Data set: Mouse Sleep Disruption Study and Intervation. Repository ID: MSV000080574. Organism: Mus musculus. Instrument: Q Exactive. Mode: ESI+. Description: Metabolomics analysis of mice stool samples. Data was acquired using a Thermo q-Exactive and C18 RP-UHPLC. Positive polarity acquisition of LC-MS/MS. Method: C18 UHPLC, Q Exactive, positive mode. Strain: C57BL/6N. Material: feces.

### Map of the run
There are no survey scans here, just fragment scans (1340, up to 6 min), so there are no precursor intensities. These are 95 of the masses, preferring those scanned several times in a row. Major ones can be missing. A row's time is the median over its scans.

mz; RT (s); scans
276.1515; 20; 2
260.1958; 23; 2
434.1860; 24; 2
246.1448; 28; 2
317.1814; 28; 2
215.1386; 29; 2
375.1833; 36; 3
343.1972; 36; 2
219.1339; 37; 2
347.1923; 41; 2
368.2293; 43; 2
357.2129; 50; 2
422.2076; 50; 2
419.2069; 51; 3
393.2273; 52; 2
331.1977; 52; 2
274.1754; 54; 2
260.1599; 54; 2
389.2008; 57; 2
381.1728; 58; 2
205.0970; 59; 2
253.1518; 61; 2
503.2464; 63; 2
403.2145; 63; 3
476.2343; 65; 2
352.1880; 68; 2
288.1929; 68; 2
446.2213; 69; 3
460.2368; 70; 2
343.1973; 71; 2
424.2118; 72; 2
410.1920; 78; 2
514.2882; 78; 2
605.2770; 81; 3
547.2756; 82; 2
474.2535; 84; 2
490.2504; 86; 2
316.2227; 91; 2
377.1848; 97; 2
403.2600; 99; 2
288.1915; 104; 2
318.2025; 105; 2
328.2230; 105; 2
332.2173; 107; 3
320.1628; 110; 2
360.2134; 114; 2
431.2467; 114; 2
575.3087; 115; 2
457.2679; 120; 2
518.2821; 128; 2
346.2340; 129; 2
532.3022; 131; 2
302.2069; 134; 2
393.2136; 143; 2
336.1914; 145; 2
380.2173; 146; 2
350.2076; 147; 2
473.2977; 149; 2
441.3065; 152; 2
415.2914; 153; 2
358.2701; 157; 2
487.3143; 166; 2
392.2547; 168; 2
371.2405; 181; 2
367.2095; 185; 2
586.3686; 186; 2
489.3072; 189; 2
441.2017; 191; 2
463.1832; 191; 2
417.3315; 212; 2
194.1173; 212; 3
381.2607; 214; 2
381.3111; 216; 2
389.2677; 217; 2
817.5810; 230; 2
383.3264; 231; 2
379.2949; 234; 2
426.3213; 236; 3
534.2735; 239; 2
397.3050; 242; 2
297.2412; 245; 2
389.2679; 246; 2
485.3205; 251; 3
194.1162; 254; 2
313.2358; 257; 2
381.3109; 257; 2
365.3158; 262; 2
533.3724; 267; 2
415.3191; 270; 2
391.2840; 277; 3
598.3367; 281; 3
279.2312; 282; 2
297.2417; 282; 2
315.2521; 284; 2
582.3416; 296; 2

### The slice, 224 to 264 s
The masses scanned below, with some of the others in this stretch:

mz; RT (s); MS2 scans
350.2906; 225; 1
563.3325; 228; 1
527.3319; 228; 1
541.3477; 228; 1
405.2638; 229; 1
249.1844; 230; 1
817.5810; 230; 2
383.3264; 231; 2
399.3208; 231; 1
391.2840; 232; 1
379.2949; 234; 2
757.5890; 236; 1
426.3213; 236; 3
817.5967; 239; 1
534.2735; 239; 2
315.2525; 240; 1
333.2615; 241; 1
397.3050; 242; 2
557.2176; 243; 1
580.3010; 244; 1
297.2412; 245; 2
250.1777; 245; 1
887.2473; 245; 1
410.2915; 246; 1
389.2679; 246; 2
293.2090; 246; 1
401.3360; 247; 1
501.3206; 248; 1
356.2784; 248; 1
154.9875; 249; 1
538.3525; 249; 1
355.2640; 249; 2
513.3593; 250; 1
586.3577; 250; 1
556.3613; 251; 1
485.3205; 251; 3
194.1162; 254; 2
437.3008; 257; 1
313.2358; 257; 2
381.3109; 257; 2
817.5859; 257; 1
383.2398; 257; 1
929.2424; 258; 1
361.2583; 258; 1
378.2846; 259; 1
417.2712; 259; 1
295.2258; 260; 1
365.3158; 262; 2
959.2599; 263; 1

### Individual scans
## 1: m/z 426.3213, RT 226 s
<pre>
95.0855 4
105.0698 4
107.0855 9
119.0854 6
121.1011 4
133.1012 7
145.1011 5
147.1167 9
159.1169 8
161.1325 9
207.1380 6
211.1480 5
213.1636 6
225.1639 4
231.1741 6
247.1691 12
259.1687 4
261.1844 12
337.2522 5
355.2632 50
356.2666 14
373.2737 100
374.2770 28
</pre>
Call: Level 3: C24H40O5 | [M+NH4]+ | cholic acid or isomer | CC(CCC(=O)O)C1CCC2C3C(O)CC4CC(O)CCC4(C)C3CC(O)C12C.
Fragment ions: 95.0855 C7H11+; 105.0698 C8H9+; 107.0855 C8H11+; 119.0854 C9H11+; 121.1011 C9H13+; 133.1012 C10H13+; 145.1011 C11H13+; 147.1167 C11H15+; 159.1169 C12H15+; 161.1325 C12H17+; 213.1636 C16H21+; 337.2522 C24H33O+; 355.2632 C24H35O2+; 373.2737 C24H37O3+

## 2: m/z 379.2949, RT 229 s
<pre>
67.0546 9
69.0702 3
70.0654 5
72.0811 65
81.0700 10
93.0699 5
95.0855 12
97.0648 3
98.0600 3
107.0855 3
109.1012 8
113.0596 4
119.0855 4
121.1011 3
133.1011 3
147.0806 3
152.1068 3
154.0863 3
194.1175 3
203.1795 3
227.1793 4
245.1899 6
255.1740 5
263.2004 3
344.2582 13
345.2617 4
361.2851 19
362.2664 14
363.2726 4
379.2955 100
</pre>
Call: C22H39N2O3+; most likely C22H38N2O3 as [M+H]+. No structure assigned.
Fragment ions: 67.0546 C5H7+; 69.0702 C5H9+; 70.0654 C4H8N+; 72.0811 C4H10N+; 81.0700 C6H9+; 93.0699 C7H9+; 95.0855 C7H11+; 97.0648 C6H9O+; 98.0600 C5H8NO+; 107.0855 C8H11+; 109.1012 C8H13+; 113.0596 C6H9O2+; 119.0855 C9H11+; 121.1011 C9H13+; 133.1011 C10H13+; 147.0806 C10H11O+; 152.1068 C9H14NO+; 154.0863 C8H12NO2+; 194.1175 C11H16NO2+; 203.1795 C15H23+; 245.1899 C17H25O+; 263.2004 C17H27O2+; 344.2582 C22H34NO2+; 361.2851 C22H37N2O2+; 379.2955 precursor

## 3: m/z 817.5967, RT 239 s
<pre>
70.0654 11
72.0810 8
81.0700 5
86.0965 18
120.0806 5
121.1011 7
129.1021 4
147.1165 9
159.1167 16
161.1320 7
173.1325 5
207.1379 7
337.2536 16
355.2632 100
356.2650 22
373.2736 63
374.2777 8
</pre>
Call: By mass alone: 161.1320 C12H17+, 159.1167 C12H15+, 147.1165 C11H15+, 121.1011 C9H13+, 86.0965 C5H12N+, 72.0810 C4H10N+, 70.0654 C4H8N+. Often a marker: 86.0965 (leucine or isoleucine immonium); isomers are possible.

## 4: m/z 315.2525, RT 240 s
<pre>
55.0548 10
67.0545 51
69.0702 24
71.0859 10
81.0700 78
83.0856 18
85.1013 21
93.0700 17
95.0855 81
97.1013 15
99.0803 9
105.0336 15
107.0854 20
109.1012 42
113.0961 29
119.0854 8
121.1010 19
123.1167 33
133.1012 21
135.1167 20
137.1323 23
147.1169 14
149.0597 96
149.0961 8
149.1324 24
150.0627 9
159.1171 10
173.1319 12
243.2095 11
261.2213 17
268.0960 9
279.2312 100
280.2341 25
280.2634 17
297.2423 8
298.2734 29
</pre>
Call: A weak lead: FA 18:1;O2, C18H34O4, [M+H]+.
Fragment ions: 55.0548 C4H7+; 67.0545 C5H7+; 69.0702 C5H9+; 71.0859 C5H11+; 81.0700 C6H9+; 83.0856 C6H11+; 85.1013 C6H13+; 93.0700 C7H9+; 95.0855 C7H11+; 97.1013 C7H13+; 99.0803 C6H11O+; 105.0336 C7H5O+; 107.0854 C8H11+; 109.1012 C8H13+; 113.0961 C7H13O+; 119.0854 C9H11+; 121.1010 C9H13+; 123.1167 C9H15+; 133.1012 C10H13+; 135.1167 C10H15+; 137.1323 C10H17+; 147.1169 C11H15+; 149.0961 C10H13O+; 149.1324 C11H17+; 159.1171 C12H15+; 173.1319 C13H17+; 243.2095 C18H27+; 261.2213 C18H29O+; 279.2312 C18H31O2+; 297.2423 C18H33O3+

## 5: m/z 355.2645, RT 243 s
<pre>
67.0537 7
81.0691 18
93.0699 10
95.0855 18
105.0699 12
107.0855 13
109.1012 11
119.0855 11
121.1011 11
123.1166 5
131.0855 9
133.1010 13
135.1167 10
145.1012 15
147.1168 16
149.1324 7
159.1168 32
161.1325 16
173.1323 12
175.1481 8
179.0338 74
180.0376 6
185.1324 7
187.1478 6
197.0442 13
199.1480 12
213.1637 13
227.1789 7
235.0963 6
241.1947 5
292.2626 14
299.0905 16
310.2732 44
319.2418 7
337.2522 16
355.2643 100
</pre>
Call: Composition C24H35O2+; not identified further. May be an in-source fragment.
Fragment ions: 67.0537 C5H7+; 81.0691 C6H9+; 93.0699 C7H9+; 95.0855 C7H11+; 105.0699 C8H9+; 107.0855 C8H11+; 109.1012 C8H13+; 119.0855 C9H11+; 121.1011 C9H13+; 123.1166 C9H15+; 131.0855 C10H11+; 133.1010 C10H13+; 135.1167 C10H15+; 145.1012 C11H13+; 147.1168 C11H15+; 149.1324 C11H17+; 159.1168 C12H15+; 161.1325 C12H17+; 173.1323 C13H17+; 175.1481 C13H19+; 185.1324 C14H17+; 187.1478 C14H19+; 199.1480 C15H19+; 213.1637 C16H21+; 227.1789 C17H23+; 241.1947 C18H25+; 319.2418 C24H31+; 337.2522 C24H33O+; 355.2643 precursor

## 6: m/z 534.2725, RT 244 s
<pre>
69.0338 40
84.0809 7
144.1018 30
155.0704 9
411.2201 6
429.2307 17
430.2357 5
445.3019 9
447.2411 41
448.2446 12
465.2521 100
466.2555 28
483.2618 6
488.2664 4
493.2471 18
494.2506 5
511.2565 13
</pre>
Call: By mass alone: 155.0704 C8H11O3+, 84.0809 C5H10N+, 69.0338 C4H5O+. Tentative formulas, best first: C25H44NO9S+ 0.42.

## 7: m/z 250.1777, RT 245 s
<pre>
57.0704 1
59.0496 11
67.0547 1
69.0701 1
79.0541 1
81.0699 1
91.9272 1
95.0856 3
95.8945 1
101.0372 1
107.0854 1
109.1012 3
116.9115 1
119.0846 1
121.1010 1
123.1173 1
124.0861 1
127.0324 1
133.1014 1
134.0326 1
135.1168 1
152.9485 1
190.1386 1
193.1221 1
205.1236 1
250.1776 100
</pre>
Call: Tentatively 13-aminotridec-8-enoic acid, NCCCCC=CCCCCCCC(=O)O or a related isomer (C13H25NO2, [M+Na]+). This ion alone may not settle the call.
Fragment ions: 57.0704 C4H9+; 59.0496 C3H7O+; 67.0547 C5H7+; 69.0701 C5H9+; 79.0541 C6H7+; 81.0699 C6H9+; 95.0856 C7H11+; 107.0854 C8H11+; 109.1012 C8H13+; 119.0846 C9H11+; 121.1010 C9H13+; 123.1173 C9H15+; 133.1014 C10H13+; 135.1168 C10H15+; 250.1776 precursor

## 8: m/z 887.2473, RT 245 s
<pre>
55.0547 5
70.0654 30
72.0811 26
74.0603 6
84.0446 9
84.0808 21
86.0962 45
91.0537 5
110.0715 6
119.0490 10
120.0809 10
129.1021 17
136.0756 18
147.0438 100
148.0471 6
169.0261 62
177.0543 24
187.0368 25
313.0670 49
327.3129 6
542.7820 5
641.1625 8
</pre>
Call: By mass alone: 86.0962 C5H12N+, 84.0808 C5H10N+, 84.0446 C4H6NO+, 74.0603 C3H8NO+, 72.0811 C4H10N+, 70.0654 C4H8N+, 55.0547 C4H7+. Often a marker: 86.0962 (leucine or isoleucine immonium), 84.0808 (lysine or pipecolate immonium), 70.0654 (proline immonium); isomers are possible.

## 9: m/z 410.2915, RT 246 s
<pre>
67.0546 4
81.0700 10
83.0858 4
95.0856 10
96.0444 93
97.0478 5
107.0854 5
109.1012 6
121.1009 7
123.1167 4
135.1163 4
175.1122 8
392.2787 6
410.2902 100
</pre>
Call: Tentative formulas, best first: C23H40NO5+ 0.77. The first would be C23H39NO5 as [M+H]+. Assuming C23H40NO5+: fragment formulas: 392.2787 C23H38NO4+, 175.1122 C12H15O+, 135.1163 C10H15+, 123.1167 C9H15+, 121.1009 C9H13+, 109.1012 C8H13+, 107.0854 C8H11+, 96.0444 C5H6NO+, 95.0856 C7H11+, 83.0858 C6H11+, 81.0700 C6H9+, 67.0546 C5H7+.

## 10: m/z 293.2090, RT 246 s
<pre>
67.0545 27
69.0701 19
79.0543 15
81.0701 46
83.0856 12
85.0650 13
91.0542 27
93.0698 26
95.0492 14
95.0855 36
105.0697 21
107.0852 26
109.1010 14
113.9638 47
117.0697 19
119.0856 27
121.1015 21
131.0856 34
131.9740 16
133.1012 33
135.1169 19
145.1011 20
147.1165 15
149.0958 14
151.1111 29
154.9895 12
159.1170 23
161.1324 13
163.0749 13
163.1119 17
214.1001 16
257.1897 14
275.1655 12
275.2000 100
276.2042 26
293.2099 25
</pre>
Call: Composition C18H29O3+; not identified further. A better scan would help confirm this.
Chance of each structure for C18H28O3 [M+H]+: FA 18:4+1O, CCC=CCC1C(=O)C=CC1CCCCCCCC(=O)O: 8%; other: 92%
Fragment ions: 67.0545 C5H7+; 69.0701 C5H9+; 79.0543 C6H7+; 81.0701 C6H9+; 83.0856 C6H11+; 85.0650 C5H9O+; 91.0542 C7H7+; 93.0698 C7H9+; 95.0492 C6H7O+; 95.0855 C7H11+; 105.0697 C8H9+; 107.0852 C8H11+; 109.1010 C8H13+; 117.0697 C9H9+; 119.0856 C9H11+; 121.1015 C9H13+; 131.0856 C10H11+; 133.1012 C10H13+; 135.1169 C10H15+; 145.1011 C11H13+; 147.1165 C11H15+; 149.0958 C10H13O+; 151.1111 C10H15O+; 159.1170 C12H15+; 161.1324 C12H17+; 163.0749 C10H11O2+; 163.1119 C11H15O+; 257.1897 C18H25O+; 275.2000 C18H27O2+; 293.2099 precursor

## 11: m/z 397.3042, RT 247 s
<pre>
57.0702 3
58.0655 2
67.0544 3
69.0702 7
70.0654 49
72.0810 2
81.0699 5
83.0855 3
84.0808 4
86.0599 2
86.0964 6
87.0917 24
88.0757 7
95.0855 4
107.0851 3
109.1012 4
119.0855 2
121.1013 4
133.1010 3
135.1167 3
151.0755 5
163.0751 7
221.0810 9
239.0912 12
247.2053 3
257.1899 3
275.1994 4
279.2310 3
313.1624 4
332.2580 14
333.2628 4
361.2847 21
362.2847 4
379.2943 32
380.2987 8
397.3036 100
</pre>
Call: Best ion formula, uncertain: C22H41N2O4+.
Fragment ions: 57.0702 C4H9+; 58.0655 C3H8N+; 67.0544 C5H7+; 69.0702 C5H9+; 70.0654 C4H8N+; 72.0810 C4H10N+; 81.0699 C6H9+; 83.0855 C6H11+; 84.0808 C5H10N+; 86.0599 C4H8NO+; 86.0964 C5H12N+; 87.0917 C4H11N2+; 88.0757 C4H10NO+; 95.0855 C7H11+; 107.0851 C8H11+; 109.1012 C8H13+; 119.0855 C9H11+; 121.1013 C9H13+; 133.1010 C10H13+; 135.1167 C10H15+; 151.0755 C9H11O2+; 163.0751 C10H11O2+; 247.2053 C17H27O+; 279.2310 C18H31O2+; 332.2580 C21H34NO2+; 361.2847 C22H37N2O2+; 379.2943 C22H39N2O3+; 397.3036 precursor

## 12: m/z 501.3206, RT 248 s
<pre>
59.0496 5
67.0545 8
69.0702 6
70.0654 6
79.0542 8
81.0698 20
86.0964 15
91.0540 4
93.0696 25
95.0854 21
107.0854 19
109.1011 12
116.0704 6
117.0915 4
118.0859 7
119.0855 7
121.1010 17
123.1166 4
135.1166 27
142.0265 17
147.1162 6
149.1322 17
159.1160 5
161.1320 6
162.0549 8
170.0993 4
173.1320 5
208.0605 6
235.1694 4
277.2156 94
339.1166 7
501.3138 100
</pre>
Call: By mass alone: 173.1320 C13H17+, 161.1320 C12H17+, 149.1322 C11H17+, 147.1162 C11H15+, 135.1166 C10H15+, 121.1010 C9H13+, 119.0855 C9H11+, 118.0859 C5H12NO2+, 116.0704 C5H10NO2+, 109.1011 C8H13+, 107.0854 C8H11+, 95.0854 C7H11+, 93.0696 C7H9+, 86.0964 C5H12N+, 81.0698 C6H9+, 79.0542 C6H7+, 70.0654 C4H8N+, 69.0702 C5H9+, 67.0545 C5H7+, 59.0496 C3H7O+. Often a marker: 86.0964 (leucine or isoleucine immonium); isomers are possible.

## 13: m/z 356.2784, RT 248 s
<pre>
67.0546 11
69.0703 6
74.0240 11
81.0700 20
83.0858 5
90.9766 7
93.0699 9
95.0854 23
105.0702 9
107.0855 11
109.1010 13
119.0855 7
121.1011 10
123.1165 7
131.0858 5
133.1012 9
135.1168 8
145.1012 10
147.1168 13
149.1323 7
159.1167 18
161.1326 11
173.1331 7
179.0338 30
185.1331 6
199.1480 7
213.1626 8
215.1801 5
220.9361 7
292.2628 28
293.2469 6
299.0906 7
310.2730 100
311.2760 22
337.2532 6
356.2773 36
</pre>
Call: C20H38NO4+; most likely C20H37NO4 as [M+H]+. No structure assigned.
Chance of each structure for C20H37NO4 [M+H]+: 18-(carboxymethylamino)octadec-9-enoic acid, O=C(O)CCCCCCCC=CCCCCCCCCNCC(=O)O: 6%; NC(CCCCCCCCC=CCCCCCCCC(=O)O)C(=O)O (in silico): 6%; other: 88%
Fragment ions: 67.0546 C5H7+; 69.0703 C5H9+; 74.0240 C2H4NO2+; 81.0700 C6H9+; 83.0858 C6H11+; 93.0699 C7H9+; 95.0854 C7H11+; 105.0702 C8H9+; 107.0855 C8H11+; 109.1010 C8H13+; 119.0855 C9H11+; 121.1011 C9H13+; 123.1165 C9H15+; 131.0858 C10H11+; 133.1012 C10H13+; 135.1168 C10H15+; 145.1012 C11H13+; 147.1168 C11H15+; 149.1323 C11H17+; 159.1167 C12H15+; 161.1326 C12H17+; 173.1331 C13H17+; 185.1331 C14H17+; 292.2628 C19H34NO+; 293.2469 C19H33O2+; 310.2730 C19H36NO2+; 356.2773 precursor

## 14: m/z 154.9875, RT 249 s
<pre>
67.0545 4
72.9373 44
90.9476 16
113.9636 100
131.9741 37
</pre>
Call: Likely inorganic or metal-containing ion.

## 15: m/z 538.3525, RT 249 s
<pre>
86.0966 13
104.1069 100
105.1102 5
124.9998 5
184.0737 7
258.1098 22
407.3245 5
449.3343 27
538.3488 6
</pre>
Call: A weak lead: LPC 18:1;O, C26H52NO8P, [M+H]+.
Fragment ions: 86.0966 C5H12N+; 104.1069 C5H14NO+; 124.9998 C2H6O4P+; 184.0737 C5H15NO4P+; 258.1098 C8H21NO6P+; 538.3488 precursor

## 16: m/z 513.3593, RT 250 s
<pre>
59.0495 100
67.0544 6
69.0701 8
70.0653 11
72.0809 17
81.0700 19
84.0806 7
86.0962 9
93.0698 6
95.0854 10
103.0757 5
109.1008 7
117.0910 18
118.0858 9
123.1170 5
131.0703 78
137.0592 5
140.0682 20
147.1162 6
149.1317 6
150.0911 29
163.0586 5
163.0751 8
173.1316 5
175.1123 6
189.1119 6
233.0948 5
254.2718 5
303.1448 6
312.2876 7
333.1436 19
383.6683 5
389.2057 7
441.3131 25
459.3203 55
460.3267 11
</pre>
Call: By mass alone: 173.1316 C13H17+, 149.1317 C11H17+, 147.1162 C11H15+, 131.0703 C6H11O3+, 123.1170 C9H15+, 118.0858 C5H12NO2+, 117.0910 C6H13O2+, 109.1008 C8H13+, 103.0757 C5H11O2+, 95.0854 C7H11+, 93.0698 C7H9+, 86.0962 C5H12N+, 84.0806 C5H10N+, 81.0700 C6H9+, 72.0809 C4H10N+, 70.0653 C4H8N+, 69.0701 C5H9+, 67.0544 C5H7+, 59.0495 C3H7O+.

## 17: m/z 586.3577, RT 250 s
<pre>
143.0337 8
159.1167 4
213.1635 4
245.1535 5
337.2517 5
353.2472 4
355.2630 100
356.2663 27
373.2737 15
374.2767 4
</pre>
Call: C30H52NO10+; most likely C30H48O10 as [M+NH4]+. No structure assigned. Some main peaks are unassigned, so the spectrum may be mixed.

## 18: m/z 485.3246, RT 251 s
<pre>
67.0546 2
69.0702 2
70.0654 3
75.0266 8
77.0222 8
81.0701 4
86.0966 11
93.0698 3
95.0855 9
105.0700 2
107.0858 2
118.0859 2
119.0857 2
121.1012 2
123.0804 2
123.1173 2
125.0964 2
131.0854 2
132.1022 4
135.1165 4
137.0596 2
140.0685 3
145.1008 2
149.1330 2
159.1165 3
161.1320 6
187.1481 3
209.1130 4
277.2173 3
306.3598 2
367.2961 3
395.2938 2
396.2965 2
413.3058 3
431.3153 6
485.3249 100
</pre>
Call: By mass alone: 161.1320 C12H17+, 159.1165 C12H15+, 149.1330 C11H17+, 145.1008 C11H13+, 135.1165 C10H15+, 132.1022 C6H14NO2+, 131.0854 C10H11+, 125.0964 C8H13O+, 123.1173 C9H15+, 123.0804 C8H11O+, 121.1012 C9H13+, 119.0857 C9H11+, 118.0859 C5H12NO2+, 107.0858 C8H11+, 105.0700 C8H9+, 95.0855 C7H11+, 93.0698 C7H9+, 86.0966 C5H12N+, 81.0701 C6H9+, 70.0654 C4H8N+, 69.0702 C5H9+, 67.0546 C5H7+. Often a marker: 86.0966 (leucine or isoleucine immonium), 70.0654 (proline immonium); isomers are possible.

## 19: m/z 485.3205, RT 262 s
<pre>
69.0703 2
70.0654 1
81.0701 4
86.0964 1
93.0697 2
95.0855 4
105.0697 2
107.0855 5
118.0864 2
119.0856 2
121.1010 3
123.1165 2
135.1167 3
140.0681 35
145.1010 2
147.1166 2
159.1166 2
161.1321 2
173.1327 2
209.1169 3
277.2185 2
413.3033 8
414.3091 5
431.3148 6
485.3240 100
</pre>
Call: By mass alone: 135.1167 C10H15+, 121.1010 C9H13+, 107.0855 C8H11+, 95.0855 C7H11+, 81.0701 C6H9+.

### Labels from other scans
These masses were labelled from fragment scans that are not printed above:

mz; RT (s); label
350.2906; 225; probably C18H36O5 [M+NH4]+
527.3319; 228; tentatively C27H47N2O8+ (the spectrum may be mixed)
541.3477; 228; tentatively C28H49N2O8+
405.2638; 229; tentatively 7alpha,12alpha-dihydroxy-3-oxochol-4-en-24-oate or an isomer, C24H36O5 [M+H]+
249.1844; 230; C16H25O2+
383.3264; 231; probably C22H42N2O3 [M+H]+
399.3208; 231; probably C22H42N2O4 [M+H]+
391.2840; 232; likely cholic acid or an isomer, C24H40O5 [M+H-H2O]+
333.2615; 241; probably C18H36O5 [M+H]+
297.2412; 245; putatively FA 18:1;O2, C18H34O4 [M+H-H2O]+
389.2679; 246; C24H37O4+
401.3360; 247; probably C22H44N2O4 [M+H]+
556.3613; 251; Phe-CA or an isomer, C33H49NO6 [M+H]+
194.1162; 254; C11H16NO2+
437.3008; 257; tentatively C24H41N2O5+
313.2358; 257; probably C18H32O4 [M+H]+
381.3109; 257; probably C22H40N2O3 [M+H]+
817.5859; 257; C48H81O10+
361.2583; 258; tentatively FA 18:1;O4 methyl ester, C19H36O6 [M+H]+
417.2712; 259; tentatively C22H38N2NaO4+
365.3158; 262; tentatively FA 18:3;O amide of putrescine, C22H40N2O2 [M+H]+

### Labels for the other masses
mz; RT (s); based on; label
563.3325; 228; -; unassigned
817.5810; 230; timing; probably [2M+H]+ of the molecule that gives 391.2840 (likely cholic acid or an isomer)
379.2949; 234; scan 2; probably C22H38N2O3 [M+H]+
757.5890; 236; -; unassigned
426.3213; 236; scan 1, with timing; probably [M+NH4]+ of the molecule that gives 391.2840 (likely cholic acid or an isomer)
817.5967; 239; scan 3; unassigned
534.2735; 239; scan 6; unassigned
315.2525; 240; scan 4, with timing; probably [M+H]+ of the molecule that gives 297.2412 (putatively FA 18:1;O2)
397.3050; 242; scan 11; tentatively C22H41N2O4+
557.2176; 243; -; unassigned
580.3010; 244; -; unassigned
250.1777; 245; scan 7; tentatively 13-aminotridec-8-enoic acid or an isomer, C13H25NO2 [M+Na]+
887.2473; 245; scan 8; unassigned
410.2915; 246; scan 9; unassigned
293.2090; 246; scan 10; probably C18H29O3+
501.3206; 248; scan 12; unassigned
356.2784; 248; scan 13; probably C20H37NO4 [M+H]+
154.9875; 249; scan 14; probably an inorganic or metal-containing ion
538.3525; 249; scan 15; tentatively LPC 18:1;O, C26H52NO8P [M+H]+
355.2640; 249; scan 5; C24H35O2+
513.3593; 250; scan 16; unassigned
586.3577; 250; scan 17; probably C30H48O10 [M+NH4]+ (the spectrum may be mixed)
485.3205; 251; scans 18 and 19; unassigned
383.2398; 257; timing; probably [M+Na]+ of the molecule that gives 361.2583 (tentatively FA 18:1;O4 methyl ester)
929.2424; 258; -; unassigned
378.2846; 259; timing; probably [M+NH4]+ of the molecule that gives 361.2583 (tentatively FA 18:1;O4 methyl ester)
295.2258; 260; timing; probably [M+H-H2O]+ of the molecule that gives 313.2358 (C18H32O4)
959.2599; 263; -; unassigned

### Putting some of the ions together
- At 232 s, 3 masses probably come from one molecule, likely cholic acid or an isomer (C24H40O5): 391.2840 [M+H-H2O]+, 426.3213 [M+NH4]+ and 817.5810 [2M+H]+.
- At 245 s, 2 masses probably come from one molecule, putatively FA 18:1;O2 (C18H34O4): 297.2412 [M+H-H2O]+ and 315.2525 [M+H]+.
- At 257 s, 2 masses probably come from one molecule, C18H32O4: 313.2358 [M+H]+ and 295.2258 [M+H-H2O]+.
- At 258 s, 3 masses probably come from one molecule, tentatively FA 18:1;O4 methyl ester (C19H36O6): 361.2583 [M+H]+, 383.2398 [M+Na]+ and 378.2846 [M+NH4]+.